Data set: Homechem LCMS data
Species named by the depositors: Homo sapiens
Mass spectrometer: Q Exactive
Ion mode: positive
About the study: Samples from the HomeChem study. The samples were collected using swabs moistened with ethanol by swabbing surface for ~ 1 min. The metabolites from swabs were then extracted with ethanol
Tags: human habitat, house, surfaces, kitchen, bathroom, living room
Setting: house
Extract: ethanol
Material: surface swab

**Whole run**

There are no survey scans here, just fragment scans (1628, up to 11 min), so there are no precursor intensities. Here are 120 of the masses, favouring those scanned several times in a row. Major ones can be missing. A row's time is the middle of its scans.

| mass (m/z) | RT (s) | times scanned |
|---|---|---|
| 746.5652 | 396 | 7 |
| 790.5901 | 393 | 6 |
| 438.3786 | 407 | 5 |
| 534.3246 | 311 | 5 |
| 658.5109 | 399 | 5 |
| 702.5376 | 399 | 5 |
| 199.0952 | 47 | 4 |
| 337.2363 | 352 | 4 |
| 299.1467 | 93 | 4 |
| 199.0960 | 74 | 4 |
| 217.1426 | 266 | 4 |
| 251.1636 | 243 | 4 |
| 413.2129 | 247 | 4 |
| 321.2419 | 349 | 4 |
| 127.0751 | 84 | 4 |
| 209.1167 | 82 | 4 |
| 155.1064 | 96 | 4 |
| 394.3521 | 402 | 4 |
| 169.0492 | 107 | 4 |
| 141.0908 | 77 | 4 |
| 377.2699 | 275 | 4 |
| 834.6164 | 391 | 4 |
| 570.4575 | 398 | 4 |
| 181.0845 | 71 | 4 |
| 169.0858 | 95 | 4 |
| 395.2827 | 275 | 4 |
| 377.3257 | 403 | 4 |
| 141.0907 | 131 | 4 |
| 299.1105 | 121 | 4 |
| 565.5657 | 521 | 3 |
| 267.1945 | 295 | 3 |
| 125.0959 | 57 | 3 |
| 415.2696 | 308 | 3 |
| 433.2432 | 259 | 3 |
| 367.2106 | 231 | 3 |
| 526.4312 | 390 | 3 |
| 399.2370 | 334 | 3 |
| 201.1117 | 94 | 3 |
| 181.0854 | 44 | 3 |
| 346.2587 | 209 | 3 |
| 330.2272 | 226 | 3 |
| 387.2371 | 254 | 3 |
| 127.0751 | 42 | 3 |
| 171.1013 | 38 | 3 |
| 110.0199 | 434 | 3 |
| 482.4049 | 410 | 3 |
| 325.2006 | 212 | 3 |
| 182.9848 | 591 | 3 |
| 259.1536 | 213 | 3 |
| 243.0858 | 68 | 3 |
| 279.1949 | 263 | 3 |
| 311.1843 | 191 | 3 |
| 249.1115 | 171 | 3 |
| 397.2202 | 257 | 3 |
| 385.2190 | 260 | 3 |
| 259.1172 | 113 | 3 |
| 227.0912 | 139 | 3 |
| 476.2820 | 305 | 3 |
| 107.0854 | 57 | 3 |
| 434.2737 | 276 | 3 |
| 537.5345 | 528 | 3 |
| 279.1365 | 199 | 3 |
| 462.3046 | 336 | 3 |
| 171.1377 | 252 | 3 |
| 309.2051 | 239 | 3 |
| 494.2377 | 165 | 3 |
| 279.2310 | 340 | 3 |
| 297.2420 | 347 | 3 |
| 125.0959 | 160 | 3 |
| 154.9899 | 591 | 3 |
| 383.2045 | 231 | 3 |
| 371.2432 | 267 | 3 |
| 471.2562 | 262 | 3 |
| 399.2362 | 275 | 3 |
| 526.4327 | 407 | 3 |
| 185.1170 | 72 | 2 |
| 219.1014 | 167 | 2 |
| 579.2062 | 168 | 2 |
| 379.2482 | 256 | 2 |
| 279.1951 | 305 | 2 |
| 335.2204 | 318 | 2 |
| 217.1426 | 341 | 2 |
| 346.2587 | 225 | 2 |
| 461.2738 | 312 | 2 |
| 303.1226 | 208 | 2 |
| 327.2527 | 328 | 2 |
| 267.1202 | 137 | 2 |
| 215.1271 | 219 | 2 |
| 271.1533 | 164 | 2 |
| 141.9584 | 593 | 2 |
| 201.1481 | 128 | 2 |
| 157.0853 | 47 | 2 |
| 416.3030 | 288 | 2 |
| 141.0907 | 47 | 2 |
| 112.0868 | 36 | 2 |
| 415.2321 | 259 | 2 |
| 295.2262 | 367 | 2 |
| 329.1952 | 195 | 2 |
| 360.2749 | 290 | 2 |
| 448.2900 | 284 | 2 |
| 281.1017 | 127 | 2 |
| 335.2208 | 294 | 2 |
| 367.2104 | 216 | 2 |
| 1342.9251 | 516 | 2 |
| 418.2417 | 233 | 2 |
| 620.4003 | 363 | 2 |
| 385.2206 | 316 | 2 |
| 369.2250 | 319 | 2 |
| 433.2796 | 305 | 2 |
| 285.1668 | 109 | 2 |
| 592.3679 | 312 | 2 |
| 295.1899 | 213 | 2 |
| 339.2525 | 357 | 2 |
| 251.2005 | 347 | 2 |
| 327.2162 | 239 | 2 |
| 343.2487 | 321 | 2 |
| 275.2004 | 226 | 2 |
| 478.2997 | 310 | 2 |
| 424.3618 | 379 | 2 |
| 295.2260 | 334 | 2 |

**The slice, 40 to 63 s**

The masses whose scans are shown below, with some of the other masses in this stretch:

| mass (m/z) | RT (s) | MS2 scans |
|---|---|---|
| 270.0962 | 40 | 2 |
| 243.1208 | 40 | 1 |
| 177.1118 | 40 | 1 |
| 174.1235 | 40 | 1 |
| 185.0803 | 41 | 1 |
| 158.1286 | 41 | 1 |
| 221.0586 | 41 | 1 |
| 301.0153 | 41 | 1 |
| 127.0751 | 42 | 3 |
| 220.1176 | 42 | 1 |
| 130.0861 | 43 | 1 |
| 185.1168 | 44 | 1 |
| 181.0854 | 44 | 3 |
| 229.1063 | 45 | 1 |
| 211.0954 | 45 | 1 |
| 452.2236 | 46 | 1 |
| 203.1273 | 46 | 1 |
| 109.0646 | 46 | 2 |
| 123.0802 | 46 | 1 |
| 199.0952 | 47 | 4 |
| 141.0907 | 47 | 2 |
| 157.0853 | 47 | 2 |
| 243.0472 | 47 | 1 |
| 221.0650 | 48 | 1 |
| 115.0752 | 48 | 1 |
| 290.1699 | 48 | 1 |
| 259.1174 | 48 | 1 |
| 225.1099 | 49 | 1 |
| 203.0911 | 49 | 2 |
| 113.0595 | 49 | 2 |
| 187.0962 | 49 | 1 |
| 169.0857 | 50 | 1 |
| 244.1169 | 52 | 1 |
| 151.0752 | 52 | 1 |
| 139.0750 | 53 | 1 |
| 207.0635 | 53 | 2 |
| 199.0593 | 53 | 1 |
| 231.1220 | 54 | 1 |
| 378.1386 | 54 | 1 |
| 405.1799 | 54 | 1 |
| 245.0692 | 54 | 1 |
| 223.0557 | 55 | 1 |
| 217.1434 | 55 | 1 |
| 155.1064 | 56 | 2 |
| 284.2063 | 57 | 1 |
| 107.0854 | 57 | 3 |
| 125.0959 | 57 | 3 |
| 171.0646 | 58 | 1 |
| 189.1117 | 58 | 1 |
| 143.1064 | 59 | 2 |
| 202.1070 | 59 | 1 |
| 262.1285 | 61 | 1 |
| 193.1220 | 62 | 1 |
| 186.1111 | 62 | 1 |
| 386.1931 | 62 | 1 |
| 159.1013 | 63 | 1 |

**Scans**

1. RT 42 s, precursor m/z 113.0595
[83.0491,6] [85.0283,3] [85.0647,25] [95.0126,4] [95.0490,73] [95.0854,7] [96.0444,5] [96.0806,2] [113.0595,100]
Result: The ion is C6H9O2+. Confidence 1.00.
Annotated peaks: 113.0595: C6H9O2+ (precursor) | 95.0490: C6H7O+ (loss of H2O) | 85.0647: C5H9O+ (loss of CO) | 85.0283: C4H5O2+ (loss of C2H4) | 83.0491: C5H7O+ (loss of CH2O)

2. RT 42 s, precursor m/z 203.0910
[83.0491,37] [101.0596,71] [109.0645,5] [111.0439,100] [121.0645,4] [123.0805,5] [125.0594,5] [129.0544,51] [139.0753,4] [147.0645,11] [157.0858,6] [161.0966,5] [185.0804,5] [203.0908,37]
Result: The ion is C9H15O5+. Confidence 1.00.
Annotated peaks: 203.0908: C9H15O5+ (precursor) | 185.0804: C9H13O4+ (loss of H2O) | 157.0858: C8H13O3+ (loss of CH2O2) | 147.0645: C6H11O4+ (loss of C3H4O) | 139.0753: C8H11O2+ (loss of CH2O2 + H2O) | 129.0544: C6H9O3+ (loss of C3H6O2) | 125.0594: C7H9O2+ (loss of C2H6O3) | 121.0645: C8H9O+ | 111.0439: C6H7O2+ (loss of C3H8O3) | 109.0645: C7H9O+ (loss of C2H6O4) | 101.0596: C5H9O2+ | 83.0491: C5H7O+

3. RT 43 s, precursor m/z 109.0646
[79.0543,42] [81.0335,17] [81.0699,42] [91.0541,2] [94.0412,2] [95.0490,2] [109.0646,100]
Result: The ion is C7H9O+. Confidence 1.00.
Annotated peaks: 109.0646: C7H9O+ (precursor) | 95.0490: C6H7O+ (loss of CH2) | 91.0541: C7H7+ (loss of H2O) | 81.0699: C6H9+ (loss of CO) | 81.0335: C5H5O+ (loss of C2H4) | 79.0543: C6H7+ (loss of CH2O)

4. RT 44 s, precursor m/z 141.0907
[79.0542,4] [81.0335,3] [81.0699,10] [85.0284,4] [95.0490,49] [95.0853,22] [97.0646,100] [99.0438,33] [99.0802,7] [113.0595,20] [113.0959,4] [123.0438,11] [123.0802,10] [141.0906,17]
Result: The ion is C8H13O2+. Confidence 1.00.
Annotated peaks: 141.0906: C8H13O2+ (precursor) | 113.0959: C7H13O+ (loss of CO) | 113.0595: C6H9O2+ (loss of C2H4) | 99.0802: C6H11O+ (loss of C2H2O) | 99.0438: C5H7O2+ (loss of C3H6) | 97.0646: C6H9O+ (loss of C2H4O) | 95.0853: C7H11+ (loss of CH2O2) | 95.0490: C6H7O+ (loss of C2H6O) | 85.0284: C4H5O2+ (loss of C4H8) | 81.0699: C6H9+ (loss of C2H4O2) | 79.0542: C6H7+ (loss of C2H6O2)

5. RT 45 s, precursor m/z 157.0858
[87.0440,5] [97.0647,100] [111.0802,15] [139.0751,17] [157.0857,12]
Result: The ion is C8H13O3+. Confidence 1.00.
Annotated peaks: 157.0857: C8H13O3+ (precursor) | 139.0751: C8H11O2+ (loss of H2O) | 111.0802: C7H11O+ (loss of CH2O2) | 97.0647: C6H9O+ (loss of C2H4O2) | 87.0440: C4H7O2+ (loss of C4H6O)

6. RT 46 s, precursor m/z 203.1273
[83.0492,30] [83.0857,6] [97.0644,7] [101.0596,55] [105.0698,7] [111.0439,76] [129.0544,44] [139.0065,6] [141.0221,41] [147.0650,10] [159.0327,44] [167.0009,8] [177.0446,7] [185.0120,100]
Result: Ion C10H19O4+, likely [M+H]+ of C10H18O4; structure open. Confidence 0.80.
Ranked candidates for C10H18O4 [M+H]+: 11% Diethyl adipate, CCOC(=O)CCCCC(=O)OCC | 6% 6-butoxy-6-oxohexanoic acid, CCCCOC(=O)CCCCC(=O)O | 83% none of these
Annotated peaks: 147.0650: C6H11O4+ (loss of C4H8) | 129.0544: C6H9O3+ (loss of C4H10O) | 111.0439: C6H7O2+ | 105.0698: C8H9+ | 101.0596: C5H9O2+ | 97.0644: C6H9O+ | 83.0857: C6H11+ | 83.0492: C5H7O+

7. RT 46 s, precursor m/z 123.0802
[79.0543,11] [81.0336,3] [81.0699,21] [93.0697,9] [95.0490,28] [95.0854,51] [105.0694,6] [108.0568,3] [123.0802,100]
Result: The ion is C8H11O+. Confidence 1.00.
Annotated peaks: 105.0694: C8H9+ (loss of H2O) | 95.0854: C7H11+ (loss of CO) | 95.0490: C6H7O+ (loss of C2H4) | 93.0697: C7H9+ (loss of CH2O) | 81.0699: C6H9+ (loss of C2H2O) | 81.0336: C5H5O+ (loss of C3H6) | 79.0543: C6H7+ (loss of C2H4O)

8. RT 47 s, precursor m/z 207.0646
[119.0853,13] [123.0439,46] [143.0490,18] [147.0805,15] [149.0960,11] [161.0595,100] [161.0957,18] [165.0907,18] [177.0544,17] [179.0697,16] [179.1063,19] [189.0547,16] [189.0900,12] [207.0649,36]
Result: The ion is C11H11O4+. Confidence 1.00.
Annotated peaks: 207.0649: C11H11O4+ (precursor) | 189.0547: C11H9O3+ (loss of H2O) | 179.0697: C10H11O3+ (loss of CO) | 177.0544: C10H9O3+ (loss of CH2O) | 161.0595: C10H9O2+ (loss of CH2O2) | 143.0490: C10H7O+ (loss of CH2O2 + H2O) | 123.0439: C7H7O2+ (loss of C4H4O2) | 119.0853: C9H11+ (loss of C2O4)

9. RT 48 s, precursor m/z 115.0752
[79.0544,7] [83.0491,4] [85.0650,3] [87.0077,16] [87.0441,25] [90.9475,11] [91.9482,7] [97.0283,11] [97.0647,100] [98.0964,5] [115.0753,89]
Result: Ion C6H11O2+, likely [M+H]+ of C6H10O2; structure open. Confidence 0.97.
Ranked candidates for C6H10O2 [M+H]+: 7% 3-hexenoic acid, CCC=CCC(=O)O | 6% Adipaldehyde, O=CCCCCC=O | 5% 4-methyl-2-oxopentanal, CC(C)CC(=O)C=O | 5% 2,3-hexanedione, CCCC(=O)C(C)=O | 4% Hexane-2,5-dione, CC(=O)CCC(C)=O | 73% none of these
Annotated peaks: 115.0753: C6H11O2+ (precursor) | 97.0647: C6H9O+ (loss of H2O) | 87.0441: C4H7O2+ (loss of C2H4) | 79.0544: C6H7+ (loss of 2 H2O)

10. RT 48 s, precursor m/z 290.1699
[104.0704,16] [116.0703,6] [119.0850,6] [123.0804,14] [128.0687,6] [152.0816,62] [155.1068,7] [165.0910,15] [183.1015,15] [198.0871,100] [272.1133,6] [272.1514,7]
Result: By mass alone: 155.1068 C9H15O2+, 119.0850 C9H11+, 116.0703 C5H10NO2+, 104.0704 C4H10NO2+.

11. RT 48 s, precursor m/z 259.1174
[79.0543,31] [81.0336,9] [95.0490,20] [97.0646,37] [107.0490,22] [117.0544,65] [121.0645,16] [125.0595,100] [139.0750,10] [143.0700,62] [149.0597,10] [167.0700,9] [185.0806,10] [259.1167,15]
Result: Ion C12H19O6+, likely [M+H]+ of C12H18O6; structure open. Confidence 0.84.
Annotated peaks: 259.1167: C12H19O6+ (precursor) | 185.0806: C9H13O4+ (loss of C3H6O2) | 167.0700: C9H11O3+ (loss of C3H8O3) | 149.0597: C9H9O2+ | 143.0700: C7H11O3+ | 139.0750: C8H11O2+ | 125.0595: C7H9O2+ | 121.0645: C8H9O+ | 117.0544: C5H9O3+ | 107.0490: C7H7O+ | 97.0646: C6H9O+ | 95.0490: C6H7O+ | 81.0336: C5H5O+ | 79.0543: C6H7+

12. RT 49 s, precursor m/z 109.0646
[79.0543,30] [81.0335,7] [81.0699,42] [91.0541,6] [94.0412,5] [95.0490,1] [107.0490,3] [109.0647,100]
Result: The ion is C7H9O+. Confidence 1.00.
Annotated peaks: 109.0647: C7H9O+ (precursor) | 94.0412: C6H6O+• | 91.0541: C7H7+ (loss of H2O) | 81.0699: C6H9+ (loss of CO) | 81.0335: C5H5O+ (loss of C2H4) | 79.0543: C6H7+ (loss of CH2O)

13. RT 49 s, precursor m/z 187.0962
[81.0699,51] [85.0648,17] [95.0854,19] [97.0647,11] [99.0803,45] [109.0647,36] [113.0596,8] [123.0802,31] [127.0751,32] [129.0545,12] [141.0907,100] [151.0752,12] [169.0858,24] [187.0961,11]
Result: Ion C9H15O4+, likely [M+H]+ of C9H14O4; structure open. Confidence 0.96.
Annotated peaks: 187.0961: C9H15O4+ (precursor) | 169.0858: C9H13O3+ (loss of H2O) | 151.0752: C9H11O2+ (loss of 2 H2O) | 141.0907: C8H13O2+ (loss of CH2O2) | 129.0545: C6H9O3+ (loss of C3H6O) | 127.0751: C7H11O2+ (loss of C2H4O2) | 113.0596: C6H9O2+ (loss of C3H6O2) | 109.0647: C7H9O+ (loss of C2H6O3) | 99.0803: C6H11O+ (loss of C3H4O3) | 97.0647: C6H9O+ (loss of C3H6O3) | 95.0854: C7H11+ (loss of C2H4O4) | 85.0648: C5H9O+ | 81.0699: C6H9+

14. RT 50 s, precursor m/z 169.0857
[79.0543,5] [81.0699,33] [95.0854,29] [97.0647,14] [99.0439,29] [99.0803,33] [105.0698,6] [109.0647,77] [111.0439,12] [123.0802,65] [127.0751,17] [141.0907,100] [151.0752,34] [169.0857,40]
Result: Comes out with scan 13, and the two masses fit one molecule, C9H14O4, as [M+H]+ there and [M+H-H2O]+ here. That would make the ion C9H13O3+.
Annotated peaks: 169.0857: C9H13O3+ (precursor) | 151.0752: C9H11O2+ (loss of H2O) | 141.0907: C8H13O2+ (loss of CO) | 127.0751: C7H11O2+ (loss of C2H2O) | 111.0439: C6H7O2+ (loss of C3H6O) | 109.0647: C7H9O+ (loss of C2H4O2) | 105.0698: C8H9+ (loss of CH2O2 + H2O) | 99.0803: C6H11O+ (loss of C3H2O2) | 99.0439: C5H7O2+ (loss of C4H6O) | 97.0647: C6H9O+ (loss of C3H4O2) | 95.0854: C7H11+ (loss of C2H2O3) | 81.0699: C6H9+ (loss of C3H4O3) | 79.0543: C6H7+ (loss of C3H6O3)

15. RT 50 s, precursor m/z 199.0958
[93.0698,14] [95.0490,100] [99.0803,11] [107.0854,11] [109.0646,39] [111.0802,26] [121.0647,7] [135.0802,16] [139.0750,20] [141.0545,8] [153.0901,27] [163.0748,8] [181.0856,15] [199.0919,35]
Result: Ion C10H15O4+, likely [M+H]+ of C10H14O4; structure open. Confidence 0.85.
Annotated peaks: 181.0856: C10H13O3+ (loss of H2O) | 163.0748: C10H11O2+ (loss of 2 H2O) | 153.0901: C9H13O2+ (loss of CH2O2) | 141.0545: C7H9O3+ (loss of C3H6O) | 139.0750: C8H11O2+ (loss of C2H4O2) | 121.0647: C8H9O+ (loss of C2H6O3) | 111.0802: C7H11O+ (loss of C3H4O3) | 109.0646: C7H9O+ (loss of C3H6O3) | 107.0854: C8H11+ (loss of C2H4O4) | 99.0803: C6H11O+ | 95.0490: C6H7O+ | 93.0698: C7H9+

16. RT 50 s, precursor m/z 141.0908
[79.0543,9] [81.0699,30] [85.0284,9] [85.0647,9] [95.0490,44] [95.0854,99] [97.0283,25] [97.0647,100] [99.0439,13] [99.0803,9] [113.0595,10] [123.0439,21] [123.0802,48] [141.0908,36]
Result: The ion is C8H13O2+. Confidence 1.00.
Annotated peaks: 141.0908: C8H13O2+ (precursor) | 113.0595: C6H9O2+ (loss of C2H4) | 99.0803: C6H11O+ (loss of C2H2O) | 99.0439: C5H7O2+ (loss of C3H6) | 97.0647: C6H9O+ (loss of C2H4O) | 97.0283: C5H5O2+ (loss of C3H8) | 95.0854: C7H11+ (loss of CH2O2) | 95.0490: C6H7O+ (loss of C2H6O) | 85.0647: C5H9O+ (loss of C3H4O) | 85.0284: C4H5O2+ (loss of C4H8) | 81.0699: C6H9+ (loss of C2H4O2) | 79.0543: C6H7+ (loss of C2H6O2)

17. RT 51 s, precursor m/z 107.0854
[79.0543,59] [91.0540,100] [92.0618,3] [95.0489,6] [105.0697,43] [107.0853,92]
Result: The ion is C8H11+. Confidence 1.00.
Annotated peaks: 107.0853: C8H11+ (precursor) | 91.0540: C7H7+ (loss of CH4) | 79.0543: C6H7+ (loss of C2H4)

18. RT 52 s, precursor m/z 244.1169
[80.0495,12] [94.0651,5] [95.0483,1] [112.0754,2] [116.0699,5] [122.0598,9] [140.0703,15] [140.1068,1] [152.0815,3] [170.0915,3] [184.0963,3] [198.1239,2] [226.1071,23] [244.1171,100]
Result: Ion formula probably C11H18NO5+. Confidence 0.84.
Annotated peaks: 244.1171: C11H18NO5+ (precursor) | 226.1071: C11H16NO4+ (loss of H2O) | 184.0963: C9H14NO3+ (loss of C2H4O2) | 140.1068: C8H14NO+ | 140.0703: C7H10NO2+ | 122.0598: C7H8NO+ | 116.0699: C5H10NO2+ | 112.0754: C6H10NO+ | 95.0483: C6H7O+ | 94.0651: C6H8N+ | 80.0495: C5H6N+

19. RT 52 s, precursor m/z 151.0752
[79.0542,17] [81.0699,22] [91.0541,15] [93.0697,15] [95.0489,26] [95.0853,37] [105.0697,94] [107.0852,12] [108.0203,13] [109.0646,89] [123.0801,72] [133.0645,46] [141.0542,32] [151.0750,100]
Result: The ion is C9H11O2+. Confidence 1.00.
Annotated peaks: 151.0750: C9H11O2+ (precursor) | 133.0645: C9H9O+ (loss of H2O) | 109.0646: C7H9O+ (loss of C2H2O) | 108.0203: C6H4O2+• | 107.0852: C8H11+ (loss of CO2) | 105.0697: C8H9+ (loss of CH2O2) | 95.0853: C7H11+ (loss of C2O2) | 95.0489: C6H7O+ (loss of C3H4O) | 93.0697: C7H9+ (loss of C2H2O2) | 91.0541: C7H7+ (loss of C2H4O2) | 81.0699: C6H9+ (loss of C3H2O2) | 79.0542: C6H7+ (loss of C3H4O2)

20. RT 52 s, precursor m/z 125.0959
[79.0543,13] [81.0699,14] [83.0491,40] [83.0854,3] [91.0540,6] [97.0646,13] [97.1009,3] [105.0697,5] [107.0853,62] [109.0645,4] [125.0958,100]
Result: The ion is C8H13O+. Confidence 1.00.
Annotated peaks: 109.0645: C7H9O+ (loss of CH4) | 107.0853: C8H11+ (loss of H2O) | 97.1009: C7H13+ (loss of CO) | 97.0646: C6H9O+ (loss of C2H4) | 91.0540: C7H7+ | 83.0854: C6H11+ (loss of C2H2O) | 83.0491: C5H7O+ (loss of C3H6) | 81.0699: C6H9+ (loss of C2H4O) | 79.0543: C6H7+ (loss of C2H6O)

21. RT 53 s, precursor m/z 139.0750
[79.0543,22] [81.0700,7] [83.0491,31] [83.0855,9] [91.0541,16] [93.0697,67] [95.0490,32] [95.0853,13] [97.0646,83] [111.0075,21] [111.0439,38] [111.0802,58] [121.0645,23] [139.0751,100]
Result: The ion is C8H11O2+. Confidence 0.99.
Annotated peaks: 139.0751: C8H11O2+ (precursor) | 121.0645: C8H9O+ (loss of H2O) | 111.0802: C7H11O+ (loss of CO) | 111.0439: C6H7O2+ (loss of C2H4) | 97.0646: C6H9O+ (loss of C2H2O) | 95.0853: C7H11+ (loss of CO2) | 95.0490: C6H7O+ (loss of C2H4O) | 93.0697: C7H9+ (loss of CH2O2) | 91.0541: C7H7+ (loss of CH4O2) | 83.0855: C6H11+ (loss of C2O2) | 83.0491: C5H7O+ (loss of C3H4O) | 81.0700: C6H9+ (loss of C2H2O2) | 79.0543: C6H7+ (loss of C2H4O2)

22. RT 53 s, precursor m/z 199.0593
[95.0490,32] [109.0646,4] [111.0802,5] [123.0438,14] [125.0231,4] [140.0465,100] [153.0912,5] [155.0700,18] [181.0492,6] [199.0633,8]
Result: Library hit: Syringic acid; C9H10O5; [M+H]+; COc1cc(C(=O)O)cc(OC)c1O.
Annotated peaks: 181.0492: C9H9O4+ (loss of H2O) | 155.0700: C8H11O3+ (loss of CO2) | 140.0465: C7H8O3+• | 125.0231: C6H5O3+ (loss of C3H6O2) | 123.0438: C7H7O2+ (loss of C2H4O3) | 95.0490: C6H7O+

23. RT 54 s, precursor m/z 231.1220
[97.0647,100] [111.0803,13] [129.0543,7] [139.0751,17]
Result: Ion formula probably C11H19O5+. This ion alone may not settle the call. Confidence 0.83.
Annotated peaks: 139.0751: C8H11O2+ (loss of C3H8O3) | 129.0543: C6H9O3+ | 111.0803: C7H11O+ | 97.0647: C6H9O+

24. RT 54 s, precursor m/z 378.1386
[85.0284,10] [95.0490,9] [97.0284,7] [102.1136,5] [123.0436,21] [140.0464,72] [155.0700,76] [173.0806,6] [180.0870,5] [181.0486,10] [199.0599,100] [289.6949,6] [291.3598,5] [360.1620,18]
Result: Glucosyringic acid, COc1cc(C(=O)O)cc(OC)c1OC1OC(CO)C(O)C(O)C1O or a close isomer (C15H20O10, [M+NH4]+). Confidence 0.93.
Ranked candidates for C15H20O10 [M+NH4]+: 40% Glucosyringic acid, COc1cc(C(=O)O)cc(OC)c1OC1OC(CO)C(O)C(O)C1O | 12% Benzoic acid + 1O, 2MeO, O-Hex, COc1cc(C(=O)OC2OC(CO)C(O)C(O)C2O)cc(OC)c1O | 48% none of these
Annotated peaks: 199.0599: C9H11O5+ | 181.0486: C9H9O4+ | 180.0870: C6H14NO5+ | 173.0806: C8H13O4+ | 155.0700: C8H11O3+ | 140.0464: C7H8O3+• | 123.0436: C7H7O2+ | 97.0284: C5H5O2+ | 95.0490: C6H7O+ | 85.0284: C4H5O2+

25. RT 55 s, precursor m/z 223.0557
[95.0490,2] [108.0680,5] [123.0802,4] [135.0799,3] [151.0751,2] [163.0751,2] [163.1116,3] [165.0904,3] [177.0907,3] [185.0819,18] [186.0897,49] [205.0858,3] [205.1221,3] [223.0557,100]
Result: Unassigned.

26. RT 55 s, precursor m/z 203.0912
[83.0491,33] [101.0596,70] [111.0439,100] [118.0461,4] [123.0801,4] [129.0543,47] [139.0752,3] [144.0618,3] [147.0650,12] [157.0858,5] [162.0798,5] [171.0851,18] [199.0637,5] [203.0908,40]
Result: Ion C9H15O5+, likely [M+H]+ of C9H14O5; structure open. Confidence 0.71.
Ranked candidates: 9% 6-(2,3-dihydroxypropoxy)-6-oxohexanoic acid, O=C(O)CCCCC(=O)OCC(O)CO as [M+H-H2O]+ | 3% 6-(oxiran-2-ylmethoxy)-6-oxohexanoic acid, O=C(O)CCCCC(=O)OCC1CO1 as [M+H]+ | 3% O=C1CCCCC(=O)OCC(O)CO1 as [M+H]+ (in silico) | 85% none of these
Annotated peaks: 203.0908: C9H15O5+ (precursor) | 157.0858: C8H13O3+ (loss of CH2O2) | 147.0650: C6H11O4+ (loss of C3H4O) | 129.0543: C6H9O3+ (loss of C3H6O2) | 111.0439: C6H7O2+ (loss of C3H8O3) | 101.0596: C5H9O2+ | 83.0491: C5H7O+

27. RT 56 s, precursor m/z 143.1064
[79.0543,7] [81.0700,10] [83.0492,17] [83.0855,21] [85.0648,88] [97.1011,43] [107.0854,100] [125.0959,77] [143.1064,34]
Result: Ion C8H15O2+, likely [M+H]+ of C8H14O2; structure open. Confidence 0.80.
Annotated peaks: 143.1064: C8H15O2+ (precursor) | 107.0854: C8H11+ (loss of 2 H2O) | 97.1011: C7H13+ (loss of CH2O2) | 85.0648: C5H9O+ (loss of C3H6O) | 83.0855: C6H11+ (loss of C2H4O2) | 83.0492: C5H7O+ (loss of C3H8O) | 81.0700: C6H9+ (loss of C2H6O2) | 79.0543: C6H7+

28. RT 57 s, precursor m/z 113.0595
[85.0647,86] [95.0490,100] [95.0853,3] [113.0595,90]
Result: Ion C6H9O2+, likely [M+H]+ of C6H8O2; structure open. Confidence 0.92.
Ranked candidates for C6H8O2 [M+H]+: 13% 3-Methyl-1,2-cyclopentanedione, CC1CCC(=O)C1=O | 6% 4-methyl-2-oxopent-3-enal, CC(C)=CC(=O)C=O | 3% 2-methylpent-2-enedial, CC(C=O)=CCC=O | 78% none of these
Annotated peaks: 113.0595: C6H9O2+ (precursor) | 95.0490: C6H7O+ (loss of H2O) | 85.0647: C5H9O+ (loss of CO)

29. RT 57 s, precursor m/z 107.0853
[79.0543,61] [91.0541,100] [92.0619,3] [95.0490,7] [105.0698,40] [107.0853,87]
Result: The ion is C8H11+. Confidence 1.00.
Annotated peaks: 107.0853: C8H11+ (precursor) | 91.0541: C7H7+ (loss of CH4) | 79.0543: C6H7+ (loss of C2H4)

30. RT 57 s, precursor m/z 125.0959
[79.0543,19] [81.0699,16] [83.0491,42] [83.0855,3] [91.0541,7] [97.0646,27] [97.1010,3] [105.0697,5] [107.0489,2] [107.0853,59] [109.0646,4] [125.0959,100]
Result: The ion is C8H13O+. Confidence 1.00. Likely class: Organooxygen compounds.
Annotated peaks: 109.0646: C7H9O+ (loss of CH4) | 107.0853: C8H11+ (loss of H2O) | 97.1010: C7H13+ (loss of CO) | 97.0646: C6H9O+ (loss of C2H4) | 91.0541: C7H7+ | 83.0855: C6H11+ (loss of C2H2O) | 83.0491: C5H7O+ (loss of C3H6) | 81.0699: C6H9+ (loss of C2H4O) | 79.0543: C6H7+ (loss of C2H6O)

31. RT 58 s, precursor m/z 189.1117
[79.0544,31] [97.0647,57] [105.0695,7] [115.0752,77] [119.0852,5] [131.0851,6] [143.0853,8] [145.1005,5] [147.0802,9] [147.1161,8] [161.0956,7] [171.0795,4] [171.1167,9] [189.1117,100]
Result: Ion C9H17O4+, likely [M+H]+ of C9H16O4; structure open. Confidence 0.91.
Annotated peaks: 189.1117: C9H17O4+ (precursor) | 115.0752: C6H11O2+ (loss of C3H6O2) | 105.0695: C8H9+ | 97.0647: C6H9O+ (loss of C3H8O3) | 79.0544: C6H7+

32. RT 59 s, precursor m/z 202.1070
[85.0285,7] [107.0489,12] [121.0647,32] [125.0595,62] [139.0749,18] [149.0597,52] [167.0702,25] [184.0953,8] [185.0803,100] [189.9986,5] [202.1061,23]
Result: The ion is C9H16NO4+. Confidence 1.00.
Annotated peaks: 202.1061: C9H16NO4+ (precursor) | 185.0803: C9H13O4+ (loss of NH3) | 167.0702: C9H11O3+ (loss of H2O + NH3) | 149.0597: C9H9O2+ (loss of 2 H2O + NH3) | 139.0749: C8H11O2+ (loss of CH5NO2) | 125.0595: C7H9O2+ (loss of C2H7NO2) | 121.0647: C8H9O+ | 107.0489: C7H7O+ | 85.0285: C4H5O2+

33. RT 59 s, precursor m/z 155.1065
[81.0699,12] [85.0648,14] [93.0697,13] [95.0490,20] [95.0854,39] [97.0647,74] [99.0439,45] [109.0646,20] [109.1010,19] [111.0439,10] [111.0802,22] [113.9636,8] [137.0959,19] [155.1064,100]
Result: Ion C9H15O2+, likely [M+H]+ of C9H14O2; structure open. Confidence 0.85.
Annotated peaks: 155.1064: C9H15O2+ (precursor) | 137.0959: C9H13O+ (loss of H2O) | 111.0802: C7H11O+ (loss of C2H4O) | 111.0439: C6H7O2+ (loss of C3H8) | 109.1010: C8H13+ (loss of CH2O2) | 109.0646: C7H9O+ (loss of C2H6O) | 99.0439: C5H7O2+ (loss of C4H8) | 97.0647: C6H9O+ (loss of C3H6O) | 95.0854: C7H11+ (loss of C2H4O2) | 95.0490: C6H7O+ (loss of C3H8O) | 93.0697: C7H9+ (loss of C2H6O2) | 85.0648: C5H9O+ (loss of C4H6O) | 81.0699: C6H9+ (loss of C3H6O2)

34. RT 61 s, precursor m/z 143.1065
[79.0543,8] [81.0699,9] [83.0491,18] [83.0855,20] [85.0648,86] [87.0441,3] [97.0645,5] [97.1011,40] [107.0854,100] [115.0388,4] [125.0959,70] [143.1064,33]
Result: Ion C8H15O2+, likely [M+H]+ of C8H14O2; structure open. Confidence 0.80.
Annotated peaks: 143.1064: C8H15O2+ (precursor) | 107.0854: C8H11+ (loss of 2 H2O) | 97.1011: C7H13+ (loss of CH2O2) | 97.0645: C6H9O+ (loss of C2H6O) | 85.0648: C5H9O+ (loss of C3H6O) | 83.0855: C6H11+ (loss of C2H4O2) | 83.0491: C5H7O+ (loss of C3H8O) | 81.0699: C6H9+ (loss of C2H6O2) | 79.0543: C6H7+

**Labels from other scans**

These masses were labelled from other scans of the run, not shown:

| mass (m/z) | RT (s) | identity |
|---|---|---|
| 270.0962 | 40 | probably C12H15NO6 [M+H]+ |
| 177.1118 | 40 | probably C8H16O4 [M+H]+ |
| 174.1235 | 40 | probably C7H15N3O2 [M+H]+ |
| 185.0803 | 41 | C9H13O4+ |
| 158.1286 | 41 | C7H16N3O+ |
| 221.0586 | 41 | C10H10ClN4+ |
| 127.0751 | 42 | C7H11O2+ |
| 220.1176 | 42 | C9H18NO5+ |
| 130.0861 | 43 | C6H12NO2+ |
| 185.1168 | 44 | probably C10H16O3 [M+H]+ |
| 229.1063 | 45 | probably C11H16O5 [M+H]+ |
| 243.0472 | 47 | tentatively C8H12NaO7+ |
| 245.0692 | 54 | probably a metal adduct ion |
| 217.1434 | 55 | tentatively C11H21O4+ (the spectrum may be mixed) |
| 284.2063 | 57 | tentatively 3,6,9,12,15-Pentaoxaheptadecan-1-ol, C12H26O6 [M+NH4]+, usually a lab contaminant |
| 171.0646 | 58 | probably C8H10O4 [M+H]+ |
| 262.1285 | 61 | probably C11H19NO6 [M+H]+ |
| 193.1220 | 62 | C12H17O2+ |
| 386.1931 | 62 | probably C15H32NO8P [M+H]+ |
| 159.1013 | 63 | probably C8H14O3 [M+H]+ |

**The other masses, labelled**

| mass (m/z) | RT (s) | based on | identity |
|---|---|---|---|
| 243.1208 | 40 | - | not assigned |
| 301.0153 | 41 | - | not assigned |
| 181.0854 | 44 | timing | probably [M+H-H2O]+ of the molecule that gives 199.0952 (C10H14O4) |
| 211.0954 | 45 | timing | probably [M+H-H2O]+ of the molecule that gives 229.1063 (C11H16O5) |
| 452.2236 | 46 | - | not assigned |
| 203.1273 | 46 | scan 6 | probably C10H18O4 [M+H]+ |
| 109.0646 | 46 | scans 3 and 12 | C7H9O+ |
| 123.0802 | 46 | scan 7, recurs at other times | C8H11O+ (perhaps background, or a peak's tail) |
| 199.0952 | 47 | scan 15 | probably C10H14O4 [M+H]+ |
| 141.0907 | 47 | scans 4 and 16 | C8H13O2+ |
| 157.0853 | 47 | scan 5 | C8H13O3+ |
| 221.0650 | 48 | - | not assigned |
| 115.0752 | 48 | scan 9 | probably C6H10O2 [M+H]+ |
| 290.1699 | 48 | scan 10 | not assigned |
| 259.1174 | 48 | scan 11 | probably C12H18O6 [M+H]+ |
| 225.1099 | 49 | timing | probably [M+Na]+ of the molecule that gives 203.1273 (C10H18O4) |
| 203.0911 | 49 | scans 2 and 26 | probably C9H14O5 [M+H]+ |
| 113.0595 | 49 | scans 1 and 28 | probably C6H8O2 [M+H]+ |
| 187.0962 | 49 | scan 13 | probably C9H14O4 [M+H]+ |
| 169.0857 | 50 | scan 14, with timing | probably [M+H-H2O]+ of the molecule that gives 187.0962 (C9H14O4) |
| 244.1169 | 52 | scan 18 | tentatively C11H18NO5+ |
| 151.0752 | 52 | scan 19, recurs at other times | C9H11O2+ (perhaps background, or a peak's tail) |
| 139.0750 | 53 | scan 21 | C8H11O2+ |
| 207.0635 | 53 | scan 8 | C11H11O4+ |
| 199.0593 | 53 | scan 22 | putatively Syringic acid, C9H10O5 [M+H]+ |
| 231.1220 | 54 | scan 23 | tentatively C11H19O5+ |
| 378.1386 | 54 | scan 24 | Glucosyringic acid or an isomer, C15H20O10 [M+NH4]+ |
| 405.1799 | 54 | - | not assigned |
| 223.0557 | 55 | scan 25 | not assigned |
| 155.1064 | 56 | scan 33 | probably C9H14O2 [M+H]+ |
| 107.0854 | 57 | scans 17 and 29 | C8H11+ |
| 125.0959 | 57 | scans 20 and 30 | C8H13O+ |
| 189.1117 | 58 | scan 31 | probably C9H16O4 [M+H]+ |
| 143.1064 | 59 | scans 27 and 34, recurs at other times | probably C8H14O2 [M+H]+ (perhaps background, or a peak's tail) |
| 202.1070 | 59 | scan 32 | C9H16NO4+ |
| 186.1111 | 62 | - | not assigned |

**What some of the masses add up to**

- At 45 s, 2 masses probably come from one molecule, C11H16O5: 229.1063 [M+H]+ and 211.0954 [M+H-H2O]+.
- At 46 s, 2 masses probably come from one molecule, C10H18O4: 203.1273 [M+H]+ and 225.1099 [M+Na]+.
- At 47 s, 2 masses probably come from one molecule, C10H14O4: 199.0952 [M+H]+ and 181.0854 [M+H-H2O]+.
- At 49 s, 2 masses probably come from one molecule, C9H14O4: 187.0962 [M+H]+ and 169.0857 [M+H-H2O]+.